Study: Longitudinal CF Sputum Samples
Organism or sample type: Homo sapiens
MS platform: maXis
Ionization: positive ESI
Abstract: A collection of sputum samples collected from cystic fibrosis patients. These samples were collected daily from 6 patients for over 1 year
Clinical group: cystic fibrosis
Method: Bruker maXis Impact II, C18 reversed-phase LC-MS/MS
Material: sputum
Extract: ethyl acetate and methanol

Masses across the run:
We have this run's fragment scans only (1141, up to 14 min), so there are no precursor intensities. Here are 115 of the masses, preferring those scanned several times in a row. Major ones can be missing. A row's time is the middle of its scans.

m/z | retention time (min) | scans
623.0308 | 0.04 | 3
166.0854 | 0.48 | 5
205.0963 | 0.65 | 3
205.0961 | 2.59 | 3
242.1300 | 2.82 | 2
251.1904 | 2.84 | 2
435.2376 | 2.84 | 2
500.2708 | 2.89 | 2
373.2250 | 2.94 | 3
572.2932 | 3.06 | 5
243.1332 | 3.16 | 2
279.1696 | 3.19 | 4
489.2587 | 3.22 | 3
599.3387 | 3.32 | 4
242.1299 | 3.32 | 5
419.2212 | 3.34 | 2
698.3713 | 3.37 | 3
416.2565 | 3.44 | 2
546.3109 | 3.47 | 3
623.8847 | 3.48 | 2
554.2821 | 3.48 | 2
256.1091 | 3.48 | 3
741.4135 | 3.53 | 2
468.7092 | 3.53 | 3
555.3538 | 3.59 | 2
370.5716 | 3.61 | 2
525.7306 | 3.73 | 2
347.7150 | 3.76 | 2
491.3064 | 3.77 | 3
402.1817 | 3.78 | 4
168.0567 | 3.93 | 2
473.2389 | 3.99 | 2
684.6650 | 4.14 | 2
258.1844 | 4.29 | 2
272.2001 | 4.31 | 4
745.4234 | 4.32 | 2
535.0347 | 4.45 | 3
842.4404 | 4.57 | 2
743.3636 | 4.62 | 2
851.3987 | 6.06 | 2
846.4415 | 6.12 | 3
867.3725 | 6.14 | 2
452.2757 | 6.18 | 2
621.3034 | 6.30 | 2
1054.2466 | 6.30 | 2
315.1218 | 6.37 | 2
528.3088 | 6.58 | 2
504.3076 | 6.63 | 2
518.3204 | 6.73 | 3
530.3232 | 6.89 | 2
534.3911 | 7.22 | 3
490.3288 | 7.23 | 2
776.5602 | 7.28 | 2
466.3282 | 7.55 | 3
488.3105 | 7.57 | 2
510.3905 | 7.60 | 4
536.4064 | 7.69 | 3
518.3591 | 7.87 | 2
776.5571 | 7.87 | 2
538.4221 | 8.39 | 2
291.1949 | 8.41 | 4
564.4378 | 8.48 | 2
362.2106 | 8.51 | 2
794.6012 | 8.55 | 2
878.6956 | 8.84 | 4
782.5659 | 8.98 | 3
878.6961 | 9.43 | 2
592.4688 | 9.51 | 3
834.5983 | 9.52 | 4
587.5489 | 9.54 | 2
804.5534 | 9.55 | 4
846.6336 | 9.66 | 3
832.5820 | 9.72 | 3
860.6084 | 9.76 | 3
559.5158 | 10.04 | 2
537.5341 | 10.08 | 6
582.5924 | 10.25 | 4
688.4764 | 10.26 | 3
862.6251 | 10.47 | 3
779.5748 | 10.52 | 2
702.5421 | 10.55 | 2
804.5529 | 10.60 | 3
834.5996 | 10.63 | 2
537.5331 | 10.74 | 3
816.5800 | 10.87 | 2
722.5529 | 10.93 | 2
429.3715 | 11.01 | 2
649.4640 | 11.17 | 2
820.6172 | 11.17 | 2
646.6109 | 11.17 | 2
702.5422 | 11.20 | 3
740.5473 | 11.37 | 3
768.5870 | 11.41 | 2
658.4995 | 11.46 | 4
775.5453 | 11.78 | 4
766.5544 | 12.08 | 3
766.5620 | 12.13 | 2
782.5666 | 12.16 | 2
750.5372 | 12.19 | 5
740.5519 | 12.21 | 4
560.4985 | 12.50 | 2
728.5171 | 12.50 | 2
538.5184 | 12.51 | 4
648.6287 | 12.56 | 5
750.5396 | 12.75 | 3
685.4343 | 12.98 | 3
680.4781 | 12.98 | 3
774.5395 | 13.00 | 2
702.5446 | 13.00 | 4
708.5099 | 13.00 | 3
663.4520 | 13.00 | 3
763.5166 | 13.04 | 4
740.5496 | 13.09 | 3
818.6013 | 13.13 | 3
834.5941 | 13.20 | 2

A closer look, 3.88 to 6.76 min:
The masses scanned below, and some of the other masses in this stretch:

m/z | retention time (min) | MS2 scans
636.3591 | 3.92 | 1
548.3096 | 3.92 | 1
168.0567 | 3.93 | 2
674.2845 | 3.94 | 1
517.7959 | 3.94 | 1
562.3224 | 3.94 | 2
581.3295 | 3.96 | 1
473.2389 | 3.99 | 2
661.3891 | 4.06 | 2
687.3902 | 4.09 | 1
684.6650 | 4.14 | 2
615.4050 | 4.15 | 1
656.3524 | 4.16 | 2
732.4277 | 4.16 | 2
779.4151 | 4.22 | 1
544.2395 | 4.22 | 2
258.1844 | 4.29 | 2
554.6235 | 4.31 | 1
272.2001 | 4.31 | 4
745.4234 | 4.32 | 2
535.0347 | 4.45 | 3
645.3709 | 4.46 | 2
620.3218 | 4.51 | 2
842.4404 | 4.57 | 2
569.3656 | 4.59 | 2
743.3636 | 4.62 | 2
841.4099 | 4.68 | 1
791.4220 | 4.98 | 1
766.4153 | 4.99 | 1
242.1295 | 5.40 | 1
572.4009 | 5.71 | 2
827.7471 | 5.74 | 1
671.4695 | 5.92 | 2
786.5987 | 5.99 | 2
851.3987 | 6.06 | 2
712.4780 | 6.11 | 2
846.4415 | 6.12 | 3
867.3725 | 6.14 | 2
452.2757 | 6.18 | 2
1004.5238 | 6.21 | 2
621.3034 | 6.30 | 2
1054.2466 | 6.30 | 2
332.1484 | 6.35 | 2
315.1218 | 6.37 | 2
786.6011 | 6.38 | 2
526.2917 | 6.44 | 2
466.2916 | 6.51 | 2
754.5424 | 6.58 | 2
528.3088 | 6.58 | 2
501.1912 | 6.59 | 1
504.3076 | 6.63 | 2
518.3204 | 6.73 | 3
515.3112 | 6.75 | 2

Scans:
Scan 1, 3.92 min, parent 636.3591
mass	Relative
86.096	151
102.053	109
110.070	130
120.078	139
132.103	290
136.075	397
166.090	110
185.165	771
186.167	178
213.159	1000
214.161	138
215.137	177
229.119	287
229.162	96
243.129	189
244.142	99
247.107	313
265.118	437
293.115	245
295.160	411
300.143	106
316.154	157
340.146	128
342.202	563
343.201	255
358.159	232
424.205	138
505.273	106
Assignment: C31H50N5O9+; most likely C31H49N5O9 as [M+H]+. No structure assigned.
Assigned peaks: 86.096 C5H12N+; 102.053 C4H8NO2+; 110.070 C5H8N3+; 136.075 C8H10NO+; 229.119 C13H15N3O+•; 243.129 C6H19N4O6+; 244.142 C14H18N3O+; 265.118 C13H17N2O4+; 293.115 C19H17O3+; 295.160 C10H23N4O6+; 316.154 C19H18N5+; 343.201 C20H27N2O3+; 358.159 C15H24N3O7+; 424.205 C20H30N3O7+

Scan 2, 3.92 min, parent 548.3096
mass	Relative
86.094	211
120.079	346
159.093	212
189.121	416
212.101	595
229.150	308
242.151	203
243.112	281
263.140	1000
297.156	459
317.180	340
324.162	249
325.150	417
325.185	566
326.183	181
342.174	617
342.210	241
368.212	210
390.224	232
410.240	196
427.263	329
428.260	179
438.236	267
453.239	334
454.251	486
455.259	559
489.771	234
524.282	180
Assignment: Unassigned.

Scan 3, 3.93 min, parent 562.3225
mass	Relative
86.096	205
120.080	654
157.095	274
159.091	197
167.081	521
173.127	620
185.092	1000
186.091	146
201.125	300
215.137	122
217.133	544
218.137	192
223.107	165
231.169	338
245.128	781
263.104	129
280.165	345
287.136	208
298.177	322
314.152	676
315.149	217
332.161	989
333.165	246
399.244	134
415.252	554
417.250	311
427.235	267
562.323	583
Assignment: C28H44N5O7+; most likely C28H43N5O7 as [M+H]+. No structure assigned. Likely class: Polypeptides.
Assigned peaks: 86.096 C5H12N+; 120.080 C8H10N+; 157.095 C7H13N2O2+; 159.091 C10H11N2+; 167.081 C8H11N2O2+; 173.127 C8H17N2O2+; 185.092 C8H13N2O3+; 186.091 C12H12NO+; 201.125 C12H15N3+•; 215.137 C10H19N2O3+; 231.169 C11H23N2O3+; 245.128 C14H17N2O2+; 263.104 C18H15O2+; 332.161 C19H24O5+•; 399.244 C18H33N5O5+•; 415.252 C19H35N4O6+; 427.235 C26H29N5O+•; 562.323 precursor
Possible structures for C28H43N5O7 [M+H]+ (probability): CCC(C)C(NC(=O)C(CO)NC(=O)C1CCCN1C(=O)C(N)Cc1ccccc1)C(=O)NC(C(=O)O)C(C)C (in silico): 7%; CC(C)CC(NC(=O)C(CO)NC(=O)C1CCCN1C(=O)C(N)Cc1ccccc1)C(=O)NC(C(=O)O)C(C)C (in silico): 5%; something else: 88%

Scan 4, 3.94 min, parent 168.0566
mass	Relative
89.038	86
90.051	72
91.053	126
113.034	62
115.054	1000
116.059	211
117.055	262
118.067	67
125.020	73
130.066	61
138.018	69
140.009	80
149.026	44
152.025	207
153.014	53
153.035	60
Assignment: C9H11ClN+; most likely C9H10ClN as [M+H]+. No structure assigned. Some main peaks are unassigned, so the spectrum may be mixed.

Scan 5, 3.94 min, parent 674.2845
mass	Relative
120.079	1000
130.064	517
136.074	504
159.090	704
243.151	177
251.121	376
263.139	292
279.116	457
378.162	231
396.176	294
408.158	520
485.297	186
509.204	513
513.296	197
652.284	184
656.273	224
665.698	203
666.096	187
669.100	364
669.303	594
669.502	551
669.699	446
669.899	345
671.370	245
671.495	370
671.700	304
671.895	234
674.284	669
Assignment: Precursor loses H2O to 656.273. By mass alone: 159.090 C10H11N2+, 130.064 C9H8N+, 120.079 C8H10N+.

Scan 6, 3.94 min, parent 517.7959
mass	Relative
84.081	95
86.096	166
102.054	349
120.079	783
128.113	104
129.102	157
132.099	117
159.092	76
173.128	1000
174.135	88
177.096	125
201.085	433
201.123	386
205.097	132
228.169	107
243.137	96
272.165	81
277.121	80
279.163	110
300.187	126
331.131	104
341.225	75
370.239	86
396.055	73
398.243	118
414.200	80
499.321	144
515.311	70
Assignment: By mass alone: 129.102 C6H13N2O+, 102.054 C4H8NO2+, 86.096 C5H12N+, 84.081 C5H10N+.

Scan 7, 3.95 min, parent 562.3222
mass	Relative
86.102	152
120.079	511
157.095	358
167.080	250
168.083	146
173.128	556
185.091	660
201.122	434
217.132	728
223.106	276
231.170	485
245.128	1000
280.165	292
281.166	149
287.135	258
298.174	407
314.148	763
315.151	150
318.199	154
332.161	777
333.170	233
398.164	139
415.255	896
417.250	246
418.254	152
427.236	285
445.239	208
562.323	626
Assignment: By mass alone: 173.128 C8H17N2O2+.

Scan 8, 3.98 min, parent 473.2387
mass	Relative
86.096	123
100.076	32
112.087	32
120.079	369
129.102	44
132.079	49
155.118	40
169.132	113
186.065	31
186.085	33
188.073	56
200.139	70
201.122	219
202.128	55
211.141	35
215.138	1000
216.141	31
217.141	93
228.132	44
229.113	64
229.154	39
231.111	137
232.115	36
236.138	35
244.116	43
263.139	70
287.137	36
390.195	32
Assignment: C24H33N4O6+; most likely C24H32N4O6 as [M+H]+. No structure assigned.
Assigned peaks: 86.096 C5H12N+; 120.079 C8H10N+; 129.102 C6H13N2O+; 132.079 C9H10N+; 169.132 C9H17N2O+; 200.139 C9H18N3O2+; 201.122 C9H17N2O3+; 215.138 C10H19N2O3+; 228.132 C10H18N3O3+; 229.113 C5H17N4O6+; 231.111 C13H15N2O2+; 244.116 C11H18NO5+
Possible structures (probability): CC(C)C(NC(=O)C1CCCN1C(=O)C(Cc1ccccc1)NC(=O)C1CCC(=O)N1)C(=O)O as [M+H]+ (in silico): 17%; CC(C)C(NC(=O)C1CCCN1C(=O)C(Cc1ccccc1)NC(=O)C(N)CCC(=O)O)C(=O)O as [M+H-H2O]+ (in silico): 3%; something else: 80%

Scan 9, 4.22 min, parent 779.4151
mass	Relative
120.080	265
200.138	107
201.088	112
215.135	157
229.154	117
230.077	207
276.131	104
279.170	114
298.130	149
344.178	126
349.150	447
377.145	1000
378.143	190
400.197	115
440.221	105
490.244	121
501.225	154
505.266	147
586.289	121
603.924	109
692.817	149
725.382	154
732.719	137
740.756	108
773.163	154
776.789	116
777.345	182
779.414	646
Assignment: Precursor loses 3 H2O to 725.382. By mass alone: 120.080 C8H10N+.

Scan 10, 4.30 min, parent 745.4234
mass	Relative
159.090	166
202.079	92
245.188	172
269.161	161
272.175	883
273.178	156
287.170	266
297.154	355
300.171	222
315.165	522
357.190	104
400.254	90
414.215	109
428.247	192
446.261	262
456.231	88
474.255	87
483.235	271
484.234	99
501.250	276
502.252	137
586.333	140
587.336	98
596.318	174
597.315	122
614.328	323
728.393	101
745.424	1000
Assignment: C36H57N8O9+; most likely C36H56N8O9 as [M+H]+. No structure assigned. Likely class: Polypeptides.
Assigned peaks: 159.090 C10H11N2+; 245.188 C17H25O+; 269.161 C14H23NO4+•; 272.175 C16H22N3O+; 300.171 C19H24O3+•; 428.247 C19H34N5O6+; 483.235 C28H35O7+; 484.234 C19H32N8O7+•; 501.250 C20H35N7O8+•; 587.336 C26H47N6O9+; 728.393 C36H54N7O9+; 745.424 precursor

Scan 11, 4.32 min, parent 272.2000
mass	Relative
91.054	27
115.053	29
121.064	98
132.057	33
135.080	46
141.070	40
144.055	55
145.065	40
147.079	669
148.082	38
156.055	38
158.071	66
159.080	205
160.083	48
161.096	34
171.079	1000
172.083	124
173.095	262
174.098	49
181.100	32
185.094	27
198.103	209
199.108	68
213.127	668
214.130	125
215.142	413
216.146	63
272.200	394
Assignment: Composition C18H26NO+; not identified further. Likely class: Morphinans.
Assigned peaks: 121.064 C8H9O+; 135.080 C9H11O+; 145.065 C10H9O+; 147.079 C10H11O+; 159.080 C11H11O+; 171.079 C12H11O+; 173.095 C12H13O+; 198.103 C14H14O+•; 213.127 C15H17O+; 215.142 C15H19O+; 272.200 precursor

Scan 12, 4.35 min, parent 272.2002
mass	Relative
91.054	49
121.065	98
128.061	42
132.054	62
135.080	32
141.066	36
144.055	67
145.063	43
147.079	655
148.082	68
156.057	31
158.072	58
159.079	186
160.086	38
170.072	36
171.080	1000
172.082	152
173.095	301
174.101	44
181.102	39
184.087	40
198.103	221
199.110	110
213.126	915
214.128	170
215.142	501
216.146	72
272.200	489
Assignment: Composition C18H26NO+; not identified further. Likely class: Morphinans.
Assigned peaks: 91.054 C7H7+; 121.065 C8H9O+; 145.063 C10H9O+; 147.079 C10H11O+; 159.079 C11H11O+; 171.080 C12H11O+; 173.095 C12H13O+; 198.103 C14H14O+•; 199.110 C14H15O+; 213.126 C15H17O+; 215.142 C15H19O+; 272.200 precursor

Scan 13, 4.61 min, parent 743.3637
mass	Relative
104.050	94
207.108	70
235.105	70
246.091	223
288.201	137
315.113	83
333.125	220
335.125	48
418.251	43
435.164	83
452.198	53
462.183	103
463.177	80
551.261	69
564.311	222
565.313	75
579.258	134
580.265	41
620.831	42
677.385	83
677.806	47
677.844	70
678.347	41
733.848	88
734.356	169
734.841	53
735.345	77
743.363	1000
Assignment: C40H49F2N8O2S+ fits the precursor's mass; [M+H]+ of C40H48F2N8O2S. Structure not assigned.
Assigned peaks: 104.050 C4H7FNO+; 677.385 C40H47F2N8+; 743.363 precursor

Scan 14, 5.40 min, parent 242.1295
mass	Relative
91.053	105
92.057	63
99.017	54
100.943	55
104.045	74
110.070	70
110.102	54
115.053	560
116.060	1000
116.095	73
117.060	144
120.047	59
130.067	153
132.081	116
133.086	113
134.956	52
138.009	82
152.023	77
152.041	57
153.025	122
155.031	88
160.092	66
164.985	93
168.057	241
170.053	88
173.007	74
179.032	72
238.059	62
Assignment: By mass alone: 115.053 C9H7+, 91.053 C7H7+.

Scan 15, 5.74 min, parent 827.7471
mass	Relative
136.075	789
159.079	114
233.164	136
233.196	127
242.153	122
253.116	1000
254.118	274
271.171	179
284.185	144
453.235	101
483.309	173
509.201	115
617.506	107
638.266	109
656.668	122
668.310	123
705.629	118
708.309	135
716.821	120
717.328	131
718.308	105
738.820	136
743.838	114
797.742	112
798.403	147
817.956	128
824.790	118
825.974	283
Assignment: By mass alone: 136.075 C8H10NO+.

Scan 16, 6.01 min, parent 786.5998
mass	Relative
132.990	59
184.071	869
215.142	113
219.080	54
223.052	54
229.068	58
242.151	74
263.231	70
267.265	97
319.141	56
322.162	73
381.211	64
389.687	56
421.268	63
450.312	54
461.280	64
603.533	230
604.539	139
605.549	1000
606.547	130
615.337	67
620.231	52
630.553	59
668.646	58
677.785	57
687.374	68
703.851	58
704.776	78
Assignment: Level 3: PC 36:2 | C44H84NO8P | [M+H]+.
Assigned peaks: 215.142 C15H19O+; 242.151 C9H25NO4P+; 322.162 C17H24NO5+; 421.268 C21H42O6P+; 603.533 C39H71O4+; 630.553 C37H77NO4P+

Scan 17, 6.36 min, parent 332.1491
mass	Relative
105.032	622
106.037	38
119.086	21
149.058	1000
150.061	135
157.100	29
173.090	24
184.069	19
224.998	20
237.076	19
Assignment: Diethylene glycol dibenzoate, O=C(OCCOCCOC(=O)c1ccccc1)c1ccccc1; C18H18O5, [M+NH4]+. No standard was run. Likely class: Benzene and substituted derivatives.
Assigned peaks: 105.032 C7H5O+ benzoyl; 149.058 C9H9O2+ (piece *CCOC(=O)c1ccccc1)
Possible structures for C18H18O5 [M+NH4]+ (probability): Diethylene glycol dibenzoate, O=C(OCCOCCOC(=O)c1ccccc1)c1ccccc1: 96%; something else: 4%

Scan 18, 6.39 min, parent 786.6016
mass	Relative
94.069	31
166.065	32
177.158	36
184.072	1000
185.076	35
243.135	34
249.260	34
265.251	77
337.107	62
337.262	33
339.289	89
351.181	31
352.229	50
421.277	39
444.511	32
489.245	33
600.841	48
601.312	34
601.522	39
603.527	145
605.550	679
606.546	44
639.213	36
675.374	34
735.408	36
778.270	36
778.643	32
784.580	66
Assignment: Fragments are those of a phosphatidylcholine. Mass fits PC 36:2, C44H84NO8P, as [M+H]+. Sum composition; the individual chains are not resolved.
Assigned peaks: 265.251 C18H33O+; 605.550 C42H71NO+•

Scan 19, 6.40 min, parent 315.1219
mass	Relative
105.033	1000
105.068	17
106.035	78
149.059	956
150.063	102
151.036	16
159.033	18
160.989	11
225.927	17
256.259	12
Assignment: Elutes with scan 17, and together they fit one molecule, C18H18O5, as [M+NH4]+ there and [M+H]+ here. [M+H]+ of C18H18O5, probably Diethylene glycol dibenzoate, O=C(OCCOCCOC(=O)c1ccccc1)c1ccccc1.
Assigned peaks: 105.033 C7H5O+ benzoyl; 149.059 C9H9O2+ (piece *CCOC(=O)c1ccccc1)
Possible structures for C18H18O5 [M+H]+ (probability): Diethylene glycol dibenzoate, O=C(OCCOCCOC(=O)c1ccccc1)c1ccccc1: 83%; something else: 17%

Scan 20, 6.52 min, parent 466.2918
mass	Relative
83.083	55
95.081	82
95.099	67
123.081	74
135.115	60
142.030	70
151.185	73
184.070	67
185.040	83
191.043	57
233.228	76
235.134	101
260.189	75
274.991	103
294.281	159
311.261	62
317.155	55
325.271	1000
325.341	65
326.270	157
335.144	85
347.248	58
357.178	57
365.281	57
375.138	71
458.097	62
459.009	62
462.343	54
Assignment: Composition C22H45NO7P+; not identified further. Likely class: Glycerophospholipids.
Assigned peaks: 235.134 C17H17N+•; 325.271 C20H37O3+

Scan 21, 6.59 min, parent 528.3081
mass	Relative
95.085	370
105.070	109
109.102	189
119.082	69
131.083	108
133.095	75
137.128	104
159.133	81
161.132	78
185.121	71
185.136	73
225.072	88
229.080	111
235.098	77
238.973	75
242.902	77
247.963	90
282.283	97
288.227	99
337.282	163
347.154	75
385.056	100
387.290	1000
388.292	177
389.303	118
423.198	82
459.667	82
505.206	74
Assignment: Lipid: LPE 22:5 (C27H46NO7P, [M+H]+).
Assigned peaks: 95.085 C7H11+; 105.070 C8H9+; 161.132 C12H17+; 389.303 C25H41O3+

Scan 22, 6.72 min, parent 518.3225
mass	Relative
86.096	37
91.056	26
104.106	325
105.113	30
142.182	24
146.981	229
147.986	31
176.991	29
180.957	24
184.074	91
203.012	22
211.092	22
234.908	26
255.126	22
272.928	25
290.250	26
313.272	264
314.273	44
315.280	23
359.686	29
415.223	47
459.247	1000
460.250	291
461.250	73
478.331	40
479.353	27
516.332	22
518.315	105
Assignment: C24H50NO7P, [M+Na]+: LPC 16:0 or an isomer (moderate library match). The spectrum gives chain length, not branching or attachment site. (lysophosphatidylcholine).
Assigned peaks: 86.096 C5H12N+; 104.106 C5H14NO+; 146.981 C2H5NaO4P+; 176.991 C3H7NaO5P+; 313.272 C19H37O3+; 459.247 C21H41NaO7P+; 518.315 precursor

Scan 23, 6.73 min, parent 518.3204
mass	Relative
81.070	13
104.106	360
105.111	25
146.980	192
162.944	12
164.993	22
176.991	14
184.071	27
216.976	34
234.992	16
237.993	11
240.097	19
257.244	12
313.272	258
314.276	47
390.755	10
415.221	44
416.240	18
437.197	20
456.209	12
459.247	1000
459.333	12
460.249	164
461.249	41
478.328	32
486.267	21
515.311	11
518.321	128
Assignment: Lipid LPC 16:0 (C24H50NO7P, [M+Na]+); chains and positions are not fixed.
Assigned peaks: 104.106 C5H14NO+; 146.980 C2H5NaO4P+; 313.272 C19H37O3+; 459.247 C21H41NaO7P+; 518.321 precursor

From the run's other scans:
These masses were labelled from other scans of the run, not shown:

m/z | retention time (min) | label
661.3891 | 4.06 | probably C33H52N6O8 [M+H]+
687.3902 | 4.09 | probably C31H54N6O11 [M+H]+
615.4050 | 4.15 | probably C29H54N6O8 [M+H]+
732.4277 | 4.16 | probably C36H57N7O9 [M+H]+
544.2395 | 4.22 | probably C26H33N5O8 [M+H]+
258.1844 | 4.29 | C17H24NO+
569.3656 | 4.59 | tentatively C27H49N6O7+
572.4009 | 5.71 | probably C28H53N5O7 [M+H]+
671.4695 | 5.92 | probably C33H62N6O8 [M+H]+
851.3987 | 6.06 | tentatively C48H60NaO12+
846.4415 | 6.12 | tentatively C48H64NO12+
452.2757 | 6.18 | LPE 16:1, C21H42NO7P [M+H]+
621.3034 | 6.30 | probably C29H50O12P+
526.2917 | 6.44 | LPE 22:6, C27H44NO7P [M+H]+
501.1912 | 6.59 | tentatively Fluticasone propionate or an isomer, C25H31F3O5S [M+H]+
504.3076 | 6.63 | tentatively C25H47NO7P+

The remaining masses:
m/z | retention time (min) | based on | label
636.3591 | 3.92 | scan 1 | probably C31H49N5O9 [M+H]+
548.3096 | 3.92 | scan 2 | unlabelled
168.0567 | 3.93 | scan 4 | probably C9H10ClN [M+H]+ (the spectrum may be mixed)
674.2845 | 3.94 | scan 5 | unlabelled
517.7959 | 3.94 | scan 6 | unlabelled
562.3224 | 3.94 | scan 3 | probably C28H43N5O7 [M+H]+
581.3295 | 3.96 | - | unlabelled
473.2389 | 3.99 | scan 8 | probably C24H32N4O6 [M+H]+
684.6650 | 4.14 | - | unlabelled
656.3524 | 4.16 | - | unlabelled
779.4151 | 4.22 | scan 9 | unlabelled
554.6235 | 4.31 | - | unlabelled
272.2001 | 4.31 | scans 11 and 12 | C18H26NO+
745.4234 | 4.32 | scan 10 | probably C36H56N8O9 [M+H]+
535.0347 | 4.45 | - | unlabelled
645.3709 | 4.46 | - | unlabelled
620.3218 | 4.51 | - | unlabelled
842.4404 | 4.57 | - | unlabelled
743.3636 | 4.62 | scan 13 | probably C40H48F2N8O2S [M+H]+
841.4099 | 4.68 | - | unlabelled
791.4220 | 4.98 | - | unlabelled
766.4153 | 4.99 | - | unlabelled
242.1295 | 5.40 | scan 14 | unlabelled
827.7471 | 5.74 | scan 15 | unlabelled
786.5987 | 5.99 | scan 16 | PC 36:2, C44H84NO8P [M+H]+
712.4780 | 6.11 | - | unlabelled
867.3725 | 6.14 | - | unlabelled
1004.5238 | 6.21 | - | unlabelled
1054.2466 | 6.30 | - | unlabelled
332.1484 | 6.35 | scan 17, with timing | probably [M+NH4]+ of the molecule that gives 315.1218 (likely Diethylene glycol dibenzoate), usually a lab contaminant
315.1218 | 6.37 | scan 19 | likely Diethylene glycol dibenzoate, C18H18O5 [M+H]+, usually a lab contaminant
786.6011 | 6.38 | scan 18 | PC 36:2, C44H84NO8P [M+H]+
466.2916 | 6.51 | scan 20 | C22H45NO7P+
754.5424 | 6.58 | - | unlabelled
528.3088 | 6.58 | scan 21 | LPE 22:5, C27H46NO7P [M+H]+
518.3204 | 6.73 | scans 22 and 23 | LPC 16:0, C24H50NO7P [M+Na]+
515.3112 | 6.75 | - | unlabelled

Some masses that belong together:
- At 6.37 min, 2 masses probably come from one molecule, likely Diethylene glycol dibenzoate (C18H18O5), usually a lab contaminant: 315.1218 [M+H]+ and 332.1484 [M+NH4]+.